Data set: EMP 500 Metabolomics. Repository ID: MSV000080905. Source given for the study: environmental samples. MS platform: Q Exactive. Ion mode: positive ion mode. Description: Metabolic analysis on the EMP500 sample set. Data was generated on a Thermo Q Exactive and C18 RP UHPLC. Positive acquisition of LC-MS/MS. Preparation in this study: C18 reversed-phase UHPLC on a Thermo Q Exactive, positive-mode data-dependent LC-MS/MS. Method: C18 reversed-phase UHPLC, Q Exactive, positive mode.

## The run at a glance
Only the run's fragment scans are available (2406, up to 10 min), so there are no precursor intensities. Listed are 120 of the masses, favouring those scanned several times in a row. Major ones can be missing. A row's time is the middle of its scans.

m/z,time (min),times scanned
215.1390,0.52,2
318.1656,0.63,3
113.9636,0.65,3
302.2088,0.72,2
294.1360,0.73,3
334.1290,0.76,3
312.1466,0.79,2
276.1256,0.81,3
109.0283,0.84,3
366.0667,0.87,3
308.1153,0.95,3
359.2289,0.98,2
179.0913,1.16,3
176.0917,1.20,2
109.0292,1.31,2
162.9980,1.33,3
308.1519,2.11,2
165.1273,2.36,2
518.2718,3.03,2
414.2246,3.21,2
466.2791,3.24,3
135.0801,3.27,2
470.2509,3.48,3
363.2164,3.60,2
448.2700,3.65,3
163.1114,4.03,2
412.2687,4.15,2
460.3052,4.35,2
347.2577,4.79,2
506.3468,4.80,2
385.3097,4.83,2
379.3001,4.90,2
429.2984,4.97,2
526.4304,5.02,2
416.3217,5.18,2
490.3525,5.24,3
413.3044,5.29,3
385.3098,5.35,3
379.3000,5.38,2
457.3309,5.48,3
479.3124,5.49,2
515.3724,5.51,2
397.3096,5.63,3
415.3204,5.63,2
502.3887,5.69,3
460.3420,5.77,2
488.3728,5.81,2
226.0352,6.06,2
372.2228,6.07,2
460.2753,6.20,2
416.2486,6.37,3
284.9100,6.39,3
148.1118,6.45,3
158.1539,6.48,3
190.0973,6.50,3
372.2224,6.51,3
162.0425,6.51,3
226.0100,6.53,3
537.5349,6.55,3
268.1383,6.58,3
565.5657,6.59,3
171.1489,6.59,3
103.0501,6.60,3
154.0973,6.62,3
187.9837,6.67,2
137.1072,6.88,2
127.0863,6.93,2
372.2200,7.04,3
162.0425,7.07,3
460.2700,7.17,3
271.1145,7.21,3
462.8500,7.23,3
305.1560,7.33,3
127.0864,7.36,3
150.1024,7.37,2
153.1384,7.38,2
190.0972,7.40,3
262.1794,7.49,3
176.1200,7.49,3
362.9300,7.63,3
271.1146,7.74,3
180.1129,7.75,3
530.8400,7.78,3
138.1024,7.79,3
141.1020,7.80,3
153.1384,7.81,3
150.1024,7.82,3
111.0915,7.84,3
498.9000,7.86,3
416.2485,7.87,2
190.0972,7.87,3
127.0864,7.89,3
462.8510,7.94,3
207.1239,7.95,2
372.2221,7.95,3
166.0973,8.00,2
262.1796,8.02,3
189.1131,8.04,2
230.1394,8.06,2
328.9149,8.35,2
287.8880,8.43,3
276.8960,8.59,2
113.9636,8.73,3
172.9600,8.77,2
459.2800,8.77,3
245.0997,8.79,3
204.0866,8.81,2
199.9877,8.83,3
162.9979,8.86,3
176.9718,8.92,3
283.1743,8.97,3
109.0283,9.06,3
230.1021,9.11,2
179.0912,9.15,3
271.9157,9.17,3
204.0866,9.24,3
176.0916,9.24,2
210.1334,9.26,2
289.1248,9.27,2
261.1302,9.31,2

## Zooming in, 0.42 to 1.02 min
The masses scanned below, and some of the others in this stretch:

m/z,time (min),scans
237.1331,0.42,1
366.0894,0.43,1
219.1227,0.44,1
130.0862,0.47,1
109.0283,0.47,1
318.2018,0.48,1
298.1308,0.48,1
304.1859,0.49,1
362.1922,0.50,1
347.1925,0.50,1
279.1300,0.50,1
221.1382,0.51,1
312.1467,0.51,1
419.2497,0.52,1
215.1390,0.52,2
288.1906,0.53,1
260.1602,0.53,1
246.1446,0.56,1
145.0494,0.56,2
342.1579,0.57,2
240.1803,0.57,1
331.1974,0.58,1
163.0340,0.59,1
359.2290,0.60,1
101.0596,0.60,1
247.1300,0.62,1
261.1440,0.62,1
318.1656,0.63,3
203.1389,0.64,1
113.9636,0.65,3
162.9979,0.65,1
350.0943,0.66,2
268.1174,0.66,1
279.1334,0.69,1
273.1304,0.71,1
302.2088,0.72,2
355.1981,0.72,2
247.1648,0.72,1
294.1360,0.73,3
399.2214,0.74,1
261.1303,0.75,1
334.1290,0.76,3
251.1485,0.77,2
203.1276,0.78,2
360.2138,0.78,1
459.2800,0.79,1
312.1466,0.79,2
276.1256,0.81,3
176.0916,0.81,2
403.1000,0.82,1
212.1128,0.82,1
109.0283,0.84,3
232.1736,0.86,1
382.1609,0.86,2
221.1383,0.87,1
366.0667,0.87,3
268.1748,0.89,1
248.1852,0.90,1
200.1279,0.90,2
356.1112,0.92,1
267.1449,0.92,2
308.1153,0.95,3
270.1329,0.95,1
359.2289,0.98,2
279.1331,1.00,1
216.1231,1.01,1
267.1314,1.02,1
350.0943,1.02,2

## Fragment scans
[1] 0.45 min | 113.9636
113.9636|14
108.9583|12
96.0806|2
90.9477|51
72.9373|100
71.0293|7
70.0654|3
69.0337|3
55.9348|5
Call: Reads as iron adduct ion (FeC2H4NO+). Estimated probability 0.97.

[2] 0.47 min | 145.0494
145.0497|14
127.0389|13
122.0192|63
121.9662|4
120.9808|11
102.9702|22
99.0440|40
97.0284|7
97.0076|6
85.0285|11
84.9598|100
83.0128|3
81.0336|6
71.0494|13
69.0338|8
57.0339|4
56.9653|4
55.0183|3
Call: Tentative composition C6H9O4+. Some main peaks are unassigned, so the spectrum may be mixed.

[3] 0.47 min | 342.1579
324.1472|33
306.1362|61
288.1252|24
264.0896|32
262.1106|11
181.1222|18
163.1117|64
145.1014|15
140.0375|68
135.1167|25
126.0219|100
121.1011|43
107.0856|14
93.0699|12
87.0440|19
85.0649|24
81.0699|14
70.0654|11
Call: C13H28NO7S+; most likely C13H27NO7S as [M+H]+. No structure assigned. Estimated probability 0.94.
Fragment ions:
  70.0654 C4H8N+
  81.0699 C6H9+
  85.0649 C5H9O+
  87.0440 C4H7O2+
  93.0699 C7H9+
  107.0856 C8H11+
  121.1011 C9H13+
  126.0219 C2H8NO3S+
  135.1167 C10H15+
  140.0375 C3H10NO3S+
  145.1014 C11H13+
  163.1117 C11H15O+
  181.1222 C11H17O2+
  262.1106 C11H20NO4S+
  264.0896 C10H18NO5S+
  288.1252 C13H22NO4S+ (loss of 3 H2O)
  306.1362 C13H24NO5S+ (loss of 2 H2O)
  324.1472 C13H26NO6S+ (loss of H2O)

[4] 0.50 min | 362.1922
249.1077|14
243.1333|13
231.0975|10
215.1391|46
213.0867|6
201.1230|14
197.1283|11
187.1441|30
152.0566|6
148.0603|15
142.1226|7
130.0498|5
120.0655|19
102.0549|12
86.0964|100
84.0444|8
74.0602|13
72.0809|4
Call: C15H28N3O7+; most likely C15H27N3O7 as [M+H]+. No structure assigned. Estimated probability 1.00.
Fragment ions:
  72.0809 C4H10N+
  74.0602 C3H8NO+
  84.0444 C4H6NO+
  86.0964 C5H12N+
  102.0549 C4H8NO2+
  120.0655 C4H10NO3+
  130.0498 C5H8NO3+
  142.1226 C8H16NO+
  148.0603 C5H10NO4+
  187.1441 C9H19N2O2+
  197.1283 C10H17N2O2+
  201.1230 C9H17N2O3+
  213.0867 C9H13N2O4+
  215.1391 C10H19N2O3+
  231.0975 C9H15N2O5+
  243.1333 C11H19N2O4+
  249.1077 C9H17N2O6+
Candidates for C15H27N3O7 [M+H]+, with the chance of each:
  Leu-Thr-Glu, CC(C)CC(N)C(=O)NC(C(=O)NC(CCC(=O)O)C(=O)O)C(C)O 0.12
  Ile-Thr-Glu, CCC(C)C(N)C(=O)NC(C(=O)NC(CCC(=O)O)C(=O)O)C(C)O 0.09
  not listed 0.79

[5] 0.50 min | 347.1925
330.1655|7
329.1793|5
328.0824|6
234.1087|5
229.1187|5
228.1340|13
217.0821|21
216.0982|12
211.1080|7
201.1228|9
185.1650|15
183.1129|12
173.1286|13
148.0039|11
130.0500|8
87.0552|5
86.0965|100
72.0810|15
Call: Tentatively Ile-Asn-Thr, CCC(C)C(N)C(=O)NC(CC(N)=O)C(=O)NC(C(=O)O)C(C)O or a related isomer (C14H26N4O6, [M+H]+). Estimated probability 0.52.
Fragment ions:
  72.0810 C4H10N+
  86.0965 C5H12N+
  87.0552 C3H7N2O+
  130.0500 C5H8NO3+
  173.1286 C8H17N2O2+
  183.1129 C9H15N2O2+
  185.1650 C10H21N2O+
  201.1228 C9H17N2O3+
  211.1080 C10H15N2O3+
  216.0982 C8H14N3O4+
  217.0821 C8H13N2O5+
  228.1340 C10H18N3O3+
  229.1187 C10H17N2O4+
  234.1087 C8H16N3O5+
  330.1655 C14H24N3O6+ (loss of NH3)
Candidates for C14H26N4O6 [M+H]+, with the chance of each:
  Ile-Asn-Thr, CCC(C)C(N)C(=O)NC(CC(N)=O)C(=O)NC(C(=O)O)C(C)O 0.42
  Leu-Asn-Thr, CC(C)CC(N)C(=O)NC(CC(N)=O)C(=O)NC(C(=O)O)C(C)O 0.07
  not listed 0.51

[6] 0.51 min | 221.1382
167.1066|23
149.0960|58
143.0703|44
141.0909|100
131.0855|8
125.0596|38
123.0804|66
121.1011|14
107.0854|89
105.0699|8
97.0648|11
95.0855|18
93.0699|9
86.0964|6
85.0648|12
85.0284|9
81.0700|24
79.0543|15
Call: C10H21O5+; most likely C10H20O5 as [M+H]+. No structure assigned. Estimated probability 1.00.
Fragment ions:
  79.0543 C6H7+
  81.0700 C6H9+
  85.0284 C4H5O2+
  85.0648 C5H9O+
  93.0699 C7H9+
  95.0855 C7H11+
  97.0648 C6H9O+
  105.0699 C8H9+
  107.0854 C8H11+
  121.1011 C9H13+
  123.0804 C8H11O+
  125.0596 C7H9O2+
  131.0855 C10H11+
  141.0909 C8H13O2+
  143.0703 C7H11O3+
  149.0960 C10H13O+
  167.1066 C10H15O2+ (loss of 3 H2O)

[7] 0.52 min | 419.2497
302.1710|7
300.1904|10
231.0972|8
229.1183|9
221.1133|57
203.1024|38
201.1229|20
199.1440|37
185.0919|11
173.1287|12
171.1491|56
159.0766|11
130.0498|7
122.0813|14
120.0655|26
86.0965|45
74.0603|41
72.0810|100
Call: C18H35N4O7+; most likely C18H34N4O7 as [M+H]+. No structure assigned. Estimated probability 1.00. Class: Polypeptides.
Fragment ions:
  72.0810 C4H10N+
  74.0603 C3H8NO+
  86.0965 C5H12N+
  120.0655 C4H10NO3+
  122.0813 C4H12NO3+
  130.0498 C5H8NO3+
  159.0766 C6H11N2O3+
  171.1491 C9H19N2O+
  173.1287 C8H17N2O2+
  185.0919 C8H13N2O3+
  199.1440 C10H19N2O2+
  201.1229 C9H17N2O3+
  203.1024 C8H15N2O4+
  221.1133 C8H17N2O5+
  229.1183 C10H17N2O4+
  231.0972 C9H15N2O5+
  300.1904 C14H26N3O4+
  302.1710 C13H24N3O5+

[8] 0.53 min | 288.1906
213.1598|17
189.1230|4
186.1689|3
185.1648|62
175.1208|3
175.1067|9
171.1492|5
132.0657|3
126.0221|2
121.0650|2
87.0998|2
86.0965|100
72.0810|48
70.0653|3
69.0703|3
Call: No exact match. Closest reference: Leucylvaline, CC(C)CC(N)C(=O)NC(C(=O)O)C(C)C ([M+H]+ 231.1703), shifted by +57.0215 (+C2H3NO). Formula C13H25N3O4, [M+H]+. The formula is firmer than the structure.
Fragment ions:
  69.0703 C5H9+
  70.0653 C4H8N+
  72.0810 C4H10N+
  86.0965 C5H12N+
  175.1067 C7H15N2O3+
  185.1648 C10H21N2O+
  189.1230 C8H17N2O3+ (loss of C5H9NO)

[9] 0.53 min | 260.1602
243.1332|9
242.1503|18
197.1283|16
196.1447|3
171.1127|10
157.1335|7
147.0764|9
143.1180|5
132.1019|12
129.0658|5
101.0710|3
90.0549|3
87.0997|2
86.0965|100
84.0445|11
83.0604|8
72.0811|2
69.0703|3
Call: Level 3: related to the [M+H]+ ion of gamma-Glutamylleucine, CC(C)CC(NC(=O)CCC(N)C(=O)O)C(=O)O, with +HN -O (-0.9840 Da). So [M+H]+ of C11H21N3O4. The scaffold is a hypothesis.
Fragment ions:
  83.0604 C4H7N2+
  84.0445 C4H6NO+
  86.0965 C5H12N+
  101.0710 C4H9N2O+
  129.0658 C5H9N2O2+
  132.1019 C6H14NO2+
  197.1283 C10H17N2O2+ (loss of CH5NO2)
  242.1503 C11H20N3O3+ (loss of H2O)
  243.1332 C11H19N2O4+ (loss of NH3)

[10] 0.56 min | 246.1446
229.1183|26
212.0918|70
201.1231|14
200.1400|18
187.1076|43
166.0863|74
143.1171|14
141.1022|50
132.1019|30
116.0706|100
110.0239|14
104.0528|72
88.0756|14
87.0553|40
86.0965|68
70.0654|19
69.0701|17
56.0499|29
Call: C10H20N3O4+; most likely C10H19N3O4 as [M+H]+. No structure assigned. Estimated probability 0.99.
Fragment ions:
  56.0499 C3H6N+
  69.0701 C5H9+
  70.0654 C4H8N+
  86.0965 C5H12N+
  87.0553 C3H7N2O+
  88.0756 C4H10NO+
  110.0239 C5H4NO2+
  116.0706 C5H10NO2+
  132.1019 C6H14NO2+
  141.1022 C7H13N2O+
  143.1171 C7H15N2O+
  166.0863 C9H12NO2+
  187.1076 C8H15N2O3+ (loss of C2H5NO)
  200.1400 C9H18N3O2+ (loss of CH2O2)
  201.1231 C9H17N2O3+ (loss of CH3NO)
  229.1183 C10H17N2O4+ (loss of NH3)
Candidates for C10H19N3O4 [M+H]+, with the chance of each:
  Asparaginyl-Isoleucine, CCC(C)C(NC(=O)C(N)CC(N)=O)C(=O)O 0.07
  Asn-Leu, CC(C)CC(NC(=O)C(N)CC(N)=O)C(=O)O 0.05
  not listed 0.88

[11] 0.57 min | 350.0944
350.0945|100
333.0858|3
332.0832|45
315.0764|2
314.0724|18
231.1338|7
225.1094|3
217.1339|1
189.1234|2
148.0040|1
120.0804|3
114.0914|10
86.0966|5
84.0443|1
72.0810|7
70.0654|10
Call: Losses from the precursor: H2O to 332.0832. Low-mass fragments fit 120.0804 C8H10N+, 114.0914 C6H12NO+, 86.0966 C5H12N+, 72.0810 C4H10N+, 70.0654 C4H8N+. Commonly read as 70.0654 (proline immonium), though other structures fit.

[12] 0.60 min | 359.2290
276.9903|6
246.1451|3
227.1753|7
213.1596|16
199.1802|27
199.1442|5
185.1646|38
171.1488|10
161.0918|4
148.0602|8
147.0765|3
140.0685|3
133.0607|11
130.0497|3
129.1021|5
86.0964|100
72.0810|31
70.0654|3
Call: C16H31N4O5+; most likely C16H30N4O5 as [M+H]+. No structure assigned. Estimated probability 0.96.
Fragment ions:
  72.0810 C4H10N+
  86.0964 C5H12N+
  129.1021 C6H13N2O+
  133.0607 C4H9N2O3+
  148.0602 C5H10NO4+
  161.0918 C6H13N2O3+
  171.1488 C9H19N2O+
  185.1646 C10H21N2O+
  199.1442 C10H19N2O2+
  199.1802 C11H23N2O+
  213.1596 C11H21N2O2+
  227.1753 C12H23N2O2+

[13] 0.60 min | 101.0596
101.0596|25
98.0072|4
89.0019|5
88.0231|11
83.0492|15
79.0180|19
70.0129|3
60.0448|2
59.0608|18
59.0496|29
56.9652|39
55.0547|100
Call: The ion is C5H9O2+. May be an in-source fragment. Estimated probability 0.97.
Fragment ions:
  55.0547 C4H7+ (loss of CH2O2)
  59.0496 C3H7O+ (loss of C2H2O)
  83.0492 C5H7O+ (loss of H2O)
  101.0596 precursor

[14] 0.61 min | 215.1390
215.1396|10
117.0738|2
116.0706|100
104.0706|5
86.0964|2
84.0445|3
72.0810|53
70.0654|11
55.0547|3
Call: Neutral formula C10H18N2O3 ([M+H]+); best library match Valylproline, SMILES CC(C)C(N)C(=O)N1CCCC1C(=O)O.
Fragment ions:
  55.0547 C4H7+
  70.0654 C4H8N+ pyrrolinium (proline/pyrrolidine immonium)
  72.0810 C4H10N+ valine immonium
  84.0445 C4H6NO+
  86.0964 C5H12N+
  104.0706 C4H10NO2+
  116.0706 C5H10NO2+ (loss of C5H9NO)
  215.1396 precursor

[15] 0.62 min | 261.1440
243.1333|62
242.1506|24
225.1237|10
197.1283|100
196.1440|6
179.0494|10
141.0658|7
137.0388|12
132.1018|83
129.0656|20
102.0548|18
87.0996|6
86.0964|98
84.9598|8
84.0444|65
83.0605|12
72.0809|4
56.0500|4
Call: C11H21N2O5+; most likely C11H20N2O5 as [M+H]+. No structure assigned. Estimated probability 0.97.
Fragment ions:
  83.0605 C4H7N2+
  84.0444 C4H6NO+
  86.0964 C5H12N+
  102.0548 C4H8NO2+
  129.0656 C5H9N2O2+
  132.1018 C6H14NO2+
  141.0658 C6H9N2O2+
  197.1283 C10H17N2O2+ (loss of CH2O2 + H2O)
  225.1237 C11H17N2O3+ (loss of 2 H2O)
  243.1333 C11H19N2O4+ (loss of H2O)
Candidates for C11H20N2O5 [M+H]+, with the chance of each:
  glutamylisoleucine, CCC(C)C(NC(=O)C(N)CCC(=O)O)C(=O)O 0.43
  Glu-Leu, CC(C)CC(NC(=O)C(N)CCC(=O)O)C(=O)O 0.03
  gamma-Glu-Ile, CCC(C)C(NC(=O)CCC(N)C(=O)O)C(=O)O 0.03
  not listed 0.51

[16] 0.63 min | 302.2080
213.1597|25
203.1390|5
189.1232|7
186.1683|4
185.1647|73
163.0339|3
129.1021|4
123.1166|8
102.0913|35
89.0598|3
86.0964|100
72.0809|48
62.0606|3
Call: Tentative composition C14H28N3O4+. Estimated probability 0.63.
Fragment ions:
  72.0809 C4H10N+
  86.0964 C5H12N+
  102.0913 C5H12NO+
  123.1166 C9H15+
  185.1647 C10H21N2O+
  189.1232 C8H17N2O3+
  203.1390 C9H19N2O3+ (loss of C5H9NO)
  213.1597 C11H21N2O2+ (loss of C3H7NO2)
Candidates for C14H27N3O4 [M+H]+, with the chance of each:
  Leu-Val-Ala, CC(C)CC(N)C(=O)NC(C(=O)NC(C)C(=O)O)C(C)C 0.09
  Leu-Ala-Val, CC(C)CC(N)C(=O)NC(C)C(=O)NC(C(=O)O)C(C)C 0.08
  Ile-Val-Ala, CCC(C)C(N)C(=O)NC(C(=O)NC(C)C(=O)O)C(C)C 0.06
  Val-Leu-Ala, CC(C)CC(NC(=O)C(N)C(C)C)C(=O)NC(C)C(=O)O 0.06
  Val-Ile-Ala, CCC(C)C(NC(=O)C(N)C(C)C)C(=O)NC(C)C(=O)O 0.06
  not listed 0.65

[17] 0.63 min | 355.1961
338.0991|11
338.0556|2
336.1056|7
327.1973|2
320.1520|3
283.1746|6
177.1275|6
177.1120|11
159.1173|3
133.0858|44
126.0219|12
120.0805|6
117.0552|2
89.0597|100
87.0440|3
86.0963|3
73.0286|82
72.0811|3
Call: C15H31O9+; most likely C15H30O9 as [M+H]+. No structure assigned. Estimated probability 0.96.
Fragment ions:
  73.0286 C3H5O2+
  89.0597 C4H9O2+
  133.0858 C6H13O3+
  177.1120 C8H17O4+
  177.1275 C12H17O+
  283.1746 C12H27O7+ (loss of C3H4O2)
Candidates for C15H30O9 [M+H]+, with the chance of each:
  O=COCCOCCOCCOCCOCCOCCOCCO (in silico) 0.22
  not listed 0.78

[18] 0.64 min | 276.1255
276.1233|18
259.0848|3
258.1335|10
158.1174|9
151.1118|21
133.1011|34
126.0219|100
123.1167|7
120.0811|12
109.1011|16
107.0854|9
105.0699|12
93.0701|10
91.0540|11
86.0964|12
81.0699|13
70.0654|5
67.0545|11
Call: The ion is C12H22NO4S+. Estimated probability 0.99. Class: Fatty Acyls.
Fragment ions:
  67.0545 C5H7+
  70.0654 C4H8N+
  81.0699 C6H9+
  86.0964 C5H12N+
  91.0540 C7H7+
  93.0701 C7H9+
  105.0699 C8H9+
  107.0854 C8H11+
  109.1011 C8H13+
  120.0811 C8H10N+
  123.1167 C9H15+
  126.0219 C2H8NO3S+
  133.1011 C10H13+
  151.1118 C10H15O+
  158.1174 C8H16NO2+
  276.1233 precursor

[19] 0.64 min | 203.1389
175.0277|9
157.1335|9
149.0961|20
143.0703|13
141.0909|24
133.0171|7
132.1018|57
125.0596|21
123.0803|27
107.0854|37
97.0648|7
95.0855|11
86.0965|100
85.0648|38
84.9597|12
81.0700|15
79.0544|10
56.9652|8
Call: C9H19N2O3+; most likely C9H18N2O3 as [M+H]+. No structure assigned. Estimated probability 0.99. Class: Carboxylic acids and derivatives.
Fragment ions:
  79.0544 C6H7+
  81.0700 C6H9+
  85.0648 C5H9O+
  86.0965 C5H12N+
  95.0855 C7H11+
  97.0648 C6H9O+
  107.0854 C8H11+
  123.0803 C8H11O+
  125.0596 C7H9O2+
  132.1018 C6H14NO2+ (loss of C3H5NO)
  141.0909 C8H13O2+ (loss of CH6N2O)
  143.0703 C7H11O3+ (loss of C2H8N2)
  157.1335 C8H17N2O+ (loss of CH2O2)
Candidates for C9H18N2O3 [M+H]+, with the chance of each:
  Ala-Ile, CCC(C)C(NC(=O)C(C)N)C(=O)O 0.07
  Ala-Leu, CC(C)CC(NC(=O)C(C)N)C(=O)O 0.06
  not listed 0.87

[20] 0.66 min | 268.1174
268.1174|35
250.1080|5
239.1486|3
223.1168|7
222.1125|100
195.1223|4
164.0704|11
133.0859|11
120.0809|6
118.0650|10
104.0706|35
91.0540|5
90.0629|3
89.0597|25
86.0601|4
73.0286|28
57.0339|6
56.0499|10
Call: C13H18NO5+; most likely C13H17NO5 as [M+H]+. No structure assigned. Estimated probability 0.89.
Fragment ions:
  56.0499 C3H6N+
  57.0339 C3H5O+
  73.0286 C3H5O2+
  89.0597 C4H9O2+
  91.0540 C7H7+
  104.0706 C4H10NO2+
  118.0650 C8H8N+
  120.0809 C8H10N+
  133.0859 C6H13O3+
  164.0704 C9H10NO2+
  222.1125 C12H16NO3+ (loss of CH2O2)
  250.1080 C13H16NO4+ (loss of H2O)
  268.1174 precursor

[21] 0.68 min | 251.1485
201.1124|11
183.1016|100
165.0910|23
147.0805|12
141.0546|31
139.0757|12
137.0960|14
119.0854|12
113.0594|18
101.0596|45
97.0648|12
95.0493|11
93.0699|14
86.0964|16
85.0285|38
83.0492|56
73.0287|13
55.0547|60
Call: Low-mass fragments fit 101.0596 C5H9O2+, 95.0493 C6H7O+, 86.0964 C5H12N+, 73.0287 C3H5O2+, 55.0547 C4H7+. Commonly read as 86.0964 (leucine or isoleucine immonium), though other structures fit.

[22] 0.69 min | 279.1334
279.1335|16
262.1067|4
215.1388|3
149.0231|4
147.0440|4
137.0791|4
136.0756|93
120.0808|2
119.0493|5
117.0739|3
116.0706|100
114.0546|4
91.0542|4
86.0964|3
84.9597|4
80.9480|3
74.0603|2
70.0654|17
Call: [M+H]+ of tyrosyl-proline (C14H18N2O4); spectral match. NC(Cc1ccc(O)cc1)C(=O)N1CCCC1C(=O)O.
Fragment ions:
  70.0654 C4H8N+ pyrrolinium (proline/pyrrolidine immonium)
  86.0964 C5H12N+
  91.0542 C7H7+ benzyl/tropylium
  114.0546 C5H8NO2+
  116.0706 C5H10NO2+
  119.0493 C8H7O+
  120.0808 C8H10N+ phenylalanine immonium
  136.0756 C8H10NO+ tyrosine immonium
  147.0440 C9H7O2+
  149.0231 C8H5O3+
  262.1067 C14H16NO4+ (loss of NH3)
  279.1335 precursor

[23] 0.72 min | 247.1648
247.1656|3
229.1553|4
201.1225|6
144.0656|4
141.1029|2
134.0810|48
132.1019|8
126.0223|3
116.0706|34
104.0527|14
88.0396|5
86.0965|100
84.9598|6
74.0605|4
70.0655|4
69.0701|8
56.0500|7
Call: C11H23N2O4+; most likely C11H22N2O4 as [M+H]+. No structure assigned. Estimated probability 0.97.
Fragment ions:
  56.0500 C3H6N+
  69.0701 C5H9+
  70.0655 C4H8N+
  86.0965 C5H12N+
  88.0396 C3H6NO2+
  116.0706 C5H10NO2+
  132.1019 C6H14NO2+
  134.0810 C5H12NO3+
  201.1225 C9H17N2O3+ (loss of C2H6O)
  229.1553 C11H21N2O3+ (loss of H2O)
  247.1656 precursor

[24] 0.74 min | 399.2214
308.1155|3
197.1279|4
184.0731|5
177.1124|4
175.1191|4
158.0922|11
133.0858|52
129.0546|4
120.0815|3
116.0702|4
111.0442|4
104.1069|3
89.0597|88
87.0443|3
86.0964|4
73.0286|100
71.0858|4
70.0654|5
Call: C17H35O10+; most likely C17H34O10 as [M+H]+. No structure assigned. Estimated probability 0.91.
Fragment ions:
  73.0286 C3H5O2+
  89.0597 C4H9O2+
  111.0442 C6H7O2+
  129.0546 C6H9O3+
  133.0858 C6H13O3+
  177.1124 C8H17O4+
Candidates for C17H34O10 [M+H]+, with the chance of each:
  O=COCCOCCOCCOCCOCCOCCOCCOCCO (in silico) 0.17
  O=C(O)CCOCCOCCOCCOCCOCCOCCOCCO 0.15
  not listed 0.68

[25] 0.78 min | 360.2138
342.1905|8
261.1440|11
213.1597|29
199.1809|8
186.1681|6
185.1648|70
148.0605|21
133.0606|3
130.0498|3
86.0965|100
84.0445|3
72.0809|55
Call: C16H30N3O6+; most likely C16H29N3O6 as [M+H]+. No structure assigned. Estimated probability 0.96.
Fragment ions:
  72.0809 C4H10N+
  86.0965 C5H12N+
  148.0605 C5H10NO4+
  185.1648 C10H21N2O+
  199.1809 C11H23N2O+
  213.1597 C11H21N2O2+
  261.1440 C11H21N2O5+ (loss of C5H9NO)
Candidates for C16H29N3O6 [M+H]+, with the chance of each:
  Ile-Val-Glu, CCC(C)C(N)C(=O)NC(C(=O)NC(CCC(=O)O)C(=O)O)C(C)C 0.48
  Leu-Val-Glu, CC(C)CC(N)C(=O)NC(C(=O)NC(CCC(=O)O)C(=O)O)C(C)C 0.06
  Val-Ile-Glu, CCC(C)C(NC(=O)C(N)C(C)C)C(=O)NC(CCC(=O)O)C(=O)O 0.04
  not listed 0.42

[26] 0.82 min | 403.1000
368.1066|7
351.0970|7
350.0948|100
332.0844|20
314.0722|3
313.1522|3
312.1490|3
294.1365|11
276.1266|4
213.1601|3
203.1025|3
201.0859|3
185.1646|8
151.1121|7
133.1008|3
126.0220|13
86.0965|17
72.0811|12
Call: Low-mass fragments fit 151.1121 C10H15O+, 86.0965 C5H12N+, 72.0811 C4H10N+. Commonly read as 86.0965 (leucine or isoleucine immonium), though other structures fit.

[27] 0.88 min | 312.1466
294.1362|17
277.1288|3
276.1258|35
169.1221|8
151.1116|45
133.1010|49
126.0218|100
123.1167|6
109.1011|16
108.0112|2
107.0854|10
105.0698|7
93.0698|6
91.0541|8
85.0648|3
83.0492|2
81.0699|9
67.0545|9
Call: C12H26NO6S+; most likely C12H25NO6S as [M+H]+. No structure assigned. Estimated probability 0.99.
Fragment ions:
  67.0545 C5H7+
  81.0699 C6H9+
  91.0541 C7H7+
  93.0698 C7H9+
  105.0698 C8H9+
  107.0854 C8H11+
  109.1011 C8H13+
  123.1167 C9H15+
  126.0218 C2H8NO3S+
  133.1010 C10H13+
  151.1116 C10H15O+
  169.1221 C10H17O2+
  276.1258 C12H22NO4S+ (loss of 2 H2O)
  294.1362 C12H24NO5S+ (loss of H2O)

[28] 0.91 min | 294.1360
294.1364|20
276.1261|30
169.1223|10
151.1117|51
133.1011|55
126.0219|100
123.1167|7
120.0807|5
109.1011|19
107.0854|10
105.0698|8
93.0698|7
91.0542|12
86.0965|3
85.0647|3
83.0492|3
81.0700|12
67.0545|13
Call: Elutes with scan 27, and together they fit one molecule, C12H25NO6S, as [M+H]+ there and [M+H-H2O]+ here. Going by this scan only: Tentatively the lipid FA 10:1;O amide of taurine (C12H23NO5S, [M+H]+). Estimated probability 0.54.
Fragment ions:
  67.0545 C5H7+
  81.0700 C6H9+
  91.0542 C7H7+
  93.0698 C7H9+
  105.0698 C8H9+
  107.0854 C8H11+
  109.1011 C8H13+
  120.0807 C8H10N+
  123.1167 C9H15+
  126.0219 C2H8NO3S+
  133.1011 C10H13+
  151.1117 C10H15O+
  169.1223 C10H17O2+
  276.1261 C12H22NO4S+ (loss of H2O)
  294.1364 precursor

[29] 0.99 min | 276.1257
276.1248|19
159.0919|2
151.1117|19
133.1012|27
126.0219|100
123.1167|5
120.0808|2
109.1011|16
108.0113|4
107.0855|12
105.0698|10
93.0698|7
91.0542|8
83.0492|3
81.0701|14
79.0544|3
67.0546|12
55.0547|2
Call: Appears at about the same time as scan 28, and together they fit one molecule, C12H23NO5S, as [M+H]+ there and [M+H-H2O]+ here. Tentatively the lipid FA 10:1;O amide of taurine (C12H23NO5S, [M+H-H2O]+). Estimated probability 0.54.
Fragment ions:
  67.0546 C5H7+
  81.0701 C6H9+
  91.0542 C7H7+
  93.0698 C7H9+
  105.0698 C8H9+
  107.0855 C8H11+
  109.1011 C8H13+
  123.1167 C9H15+
  126.0219 C2H8NO3S+
  133.1012 C10H13+
  151.1117 C10H15O+
  276.1248 precursor

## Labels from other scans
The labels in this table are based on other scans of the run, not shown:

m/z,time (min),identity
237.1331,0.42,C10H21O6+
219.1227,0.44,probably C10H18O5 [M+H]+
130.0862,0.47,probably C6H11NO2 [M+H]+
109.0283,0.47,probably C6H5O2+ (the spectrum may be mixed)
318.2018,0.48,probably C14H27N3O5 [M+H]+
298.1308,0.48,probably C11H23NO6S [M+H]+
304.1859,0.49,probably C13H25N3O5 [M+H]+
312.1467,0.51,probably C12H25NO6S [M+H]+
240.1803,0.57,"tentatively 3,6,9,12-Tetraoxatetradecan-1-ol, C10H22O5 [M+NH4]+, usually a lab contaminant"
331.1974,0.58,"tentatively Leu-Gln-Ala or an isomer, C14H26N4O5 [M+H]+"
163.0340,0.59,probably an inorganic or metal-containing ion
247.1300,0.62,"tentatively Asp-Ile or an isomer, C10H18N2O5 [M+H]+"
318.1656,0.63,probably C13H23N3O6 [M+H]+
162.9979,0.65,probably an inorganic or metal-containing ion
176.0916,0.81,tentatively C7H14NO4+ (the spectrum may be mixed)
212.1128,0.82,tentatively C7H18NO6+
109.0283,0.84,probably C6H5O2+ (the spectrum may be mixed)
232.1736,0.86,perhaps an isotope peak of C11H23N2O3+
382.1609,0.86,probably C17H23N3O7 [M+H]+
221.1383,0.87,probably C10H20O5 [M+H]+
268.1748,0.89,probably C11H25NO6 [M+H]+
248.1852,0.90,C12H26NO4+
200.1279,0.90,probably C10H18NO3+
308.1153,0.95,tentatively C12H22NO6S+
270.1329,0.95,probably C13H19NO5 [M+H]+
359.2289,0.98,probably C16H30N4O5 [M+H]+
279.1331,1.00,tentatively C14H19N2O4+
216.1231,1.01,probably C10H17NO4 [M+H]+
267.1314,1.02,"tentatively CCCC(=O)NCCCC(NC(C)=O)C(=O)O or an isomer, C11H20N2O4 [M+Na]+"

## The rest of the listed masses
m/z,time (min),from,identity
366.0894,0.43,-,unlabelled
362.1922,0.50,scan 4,probably C15H27N3O7 [M+H]+
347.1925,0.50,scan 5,"tentatively Ile-Asn-Thr or an isomer, C14H26N4O6 [M+H]+"
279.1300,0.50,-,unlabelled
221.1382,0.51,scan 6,probably C10H20O5 [M+H]+
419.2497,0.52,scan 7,probably C18H34N4O7 [M+H]+
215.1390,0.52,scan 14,"putatively Valylproline, C10H18N2O3 [M+H]+"
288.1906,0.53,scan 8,probably C13H25N3O4 [M+H]+
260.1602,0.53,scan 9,probably C11H21N3O4 [M+H]+
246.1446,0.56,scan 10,probably C10H19N3O4 [M+H]+
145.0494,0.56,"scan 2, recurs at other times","tentatively C6H9O4+ (the spectrum may be mixed) (perhaps background, or a peak's tail)"
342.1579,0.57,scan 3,probably C13H27NO7S [M+H]+
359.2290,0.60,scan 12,probably C16H30N4O5 [M+H]+
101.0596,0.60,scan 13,C5H9O2+
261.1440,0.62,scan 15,probably C11H20N2O5 [M+H]+
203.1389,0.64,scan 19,probably C9H18N2O3 [M+H]+
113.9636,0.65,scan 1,probably an iron adduct ion
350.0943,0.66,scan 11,unlabelled
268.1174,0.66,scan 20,probably C13H17NO5 [M+H]+
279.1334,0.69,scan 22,"putatively tyrosyl-proline, C14H18N2O4 [M+H]+"
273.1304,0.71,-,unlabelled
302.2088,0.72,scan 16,tentatively C14H28N3O4+
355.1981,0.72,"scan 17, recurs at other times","probably C15H30O9 [M+H]+ (perhaps background, or a peak's tail)"
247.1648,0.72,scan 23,probably C11H22N2O4 [M+H]+
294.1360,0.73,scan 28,"tentatively FA 10:1;O amide of taurine, C12H23NO5S [M+H]+"
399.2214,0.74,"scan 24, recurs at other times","probably C17H34O10 [M+H]+ (perhaps background, or a peak's tail)"
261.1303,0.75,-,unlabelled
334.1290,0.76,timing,probably [M+Na]+ of the molecule that gives 312.1466 (C12H25NO6S)
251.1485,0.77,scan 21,unlabelled
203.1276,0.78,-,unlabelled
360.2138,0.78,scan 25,probably C16H29N3O6 [M+H]+
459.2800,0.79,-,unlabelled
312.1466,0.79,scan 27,probably C12H25NO6S [M+H]+
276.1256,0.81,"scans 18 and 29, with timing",probably [M+H-H2O]+ of the molecule that gives 294.1360 (tentatively FA 10:1;O amide of taurine)
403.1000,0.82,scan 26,unlabelled
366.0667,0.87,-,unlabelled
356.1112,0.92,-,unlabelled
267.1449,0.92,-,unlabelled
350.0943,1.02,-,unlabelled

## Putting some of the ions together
- At 0.73 min, 2 masses probably come from one molecule, tentatively FA 10:1;O amide of taurine (C12H23NO5S): 294.1360 [M+H]+ and 276.1256 [M+H-H2O]+.
- At 0.79 min, 2 masses probably come from one molecule, C12H25NO6S: 312.1466 [M+H]+ and 334.1290 [M+Na]+.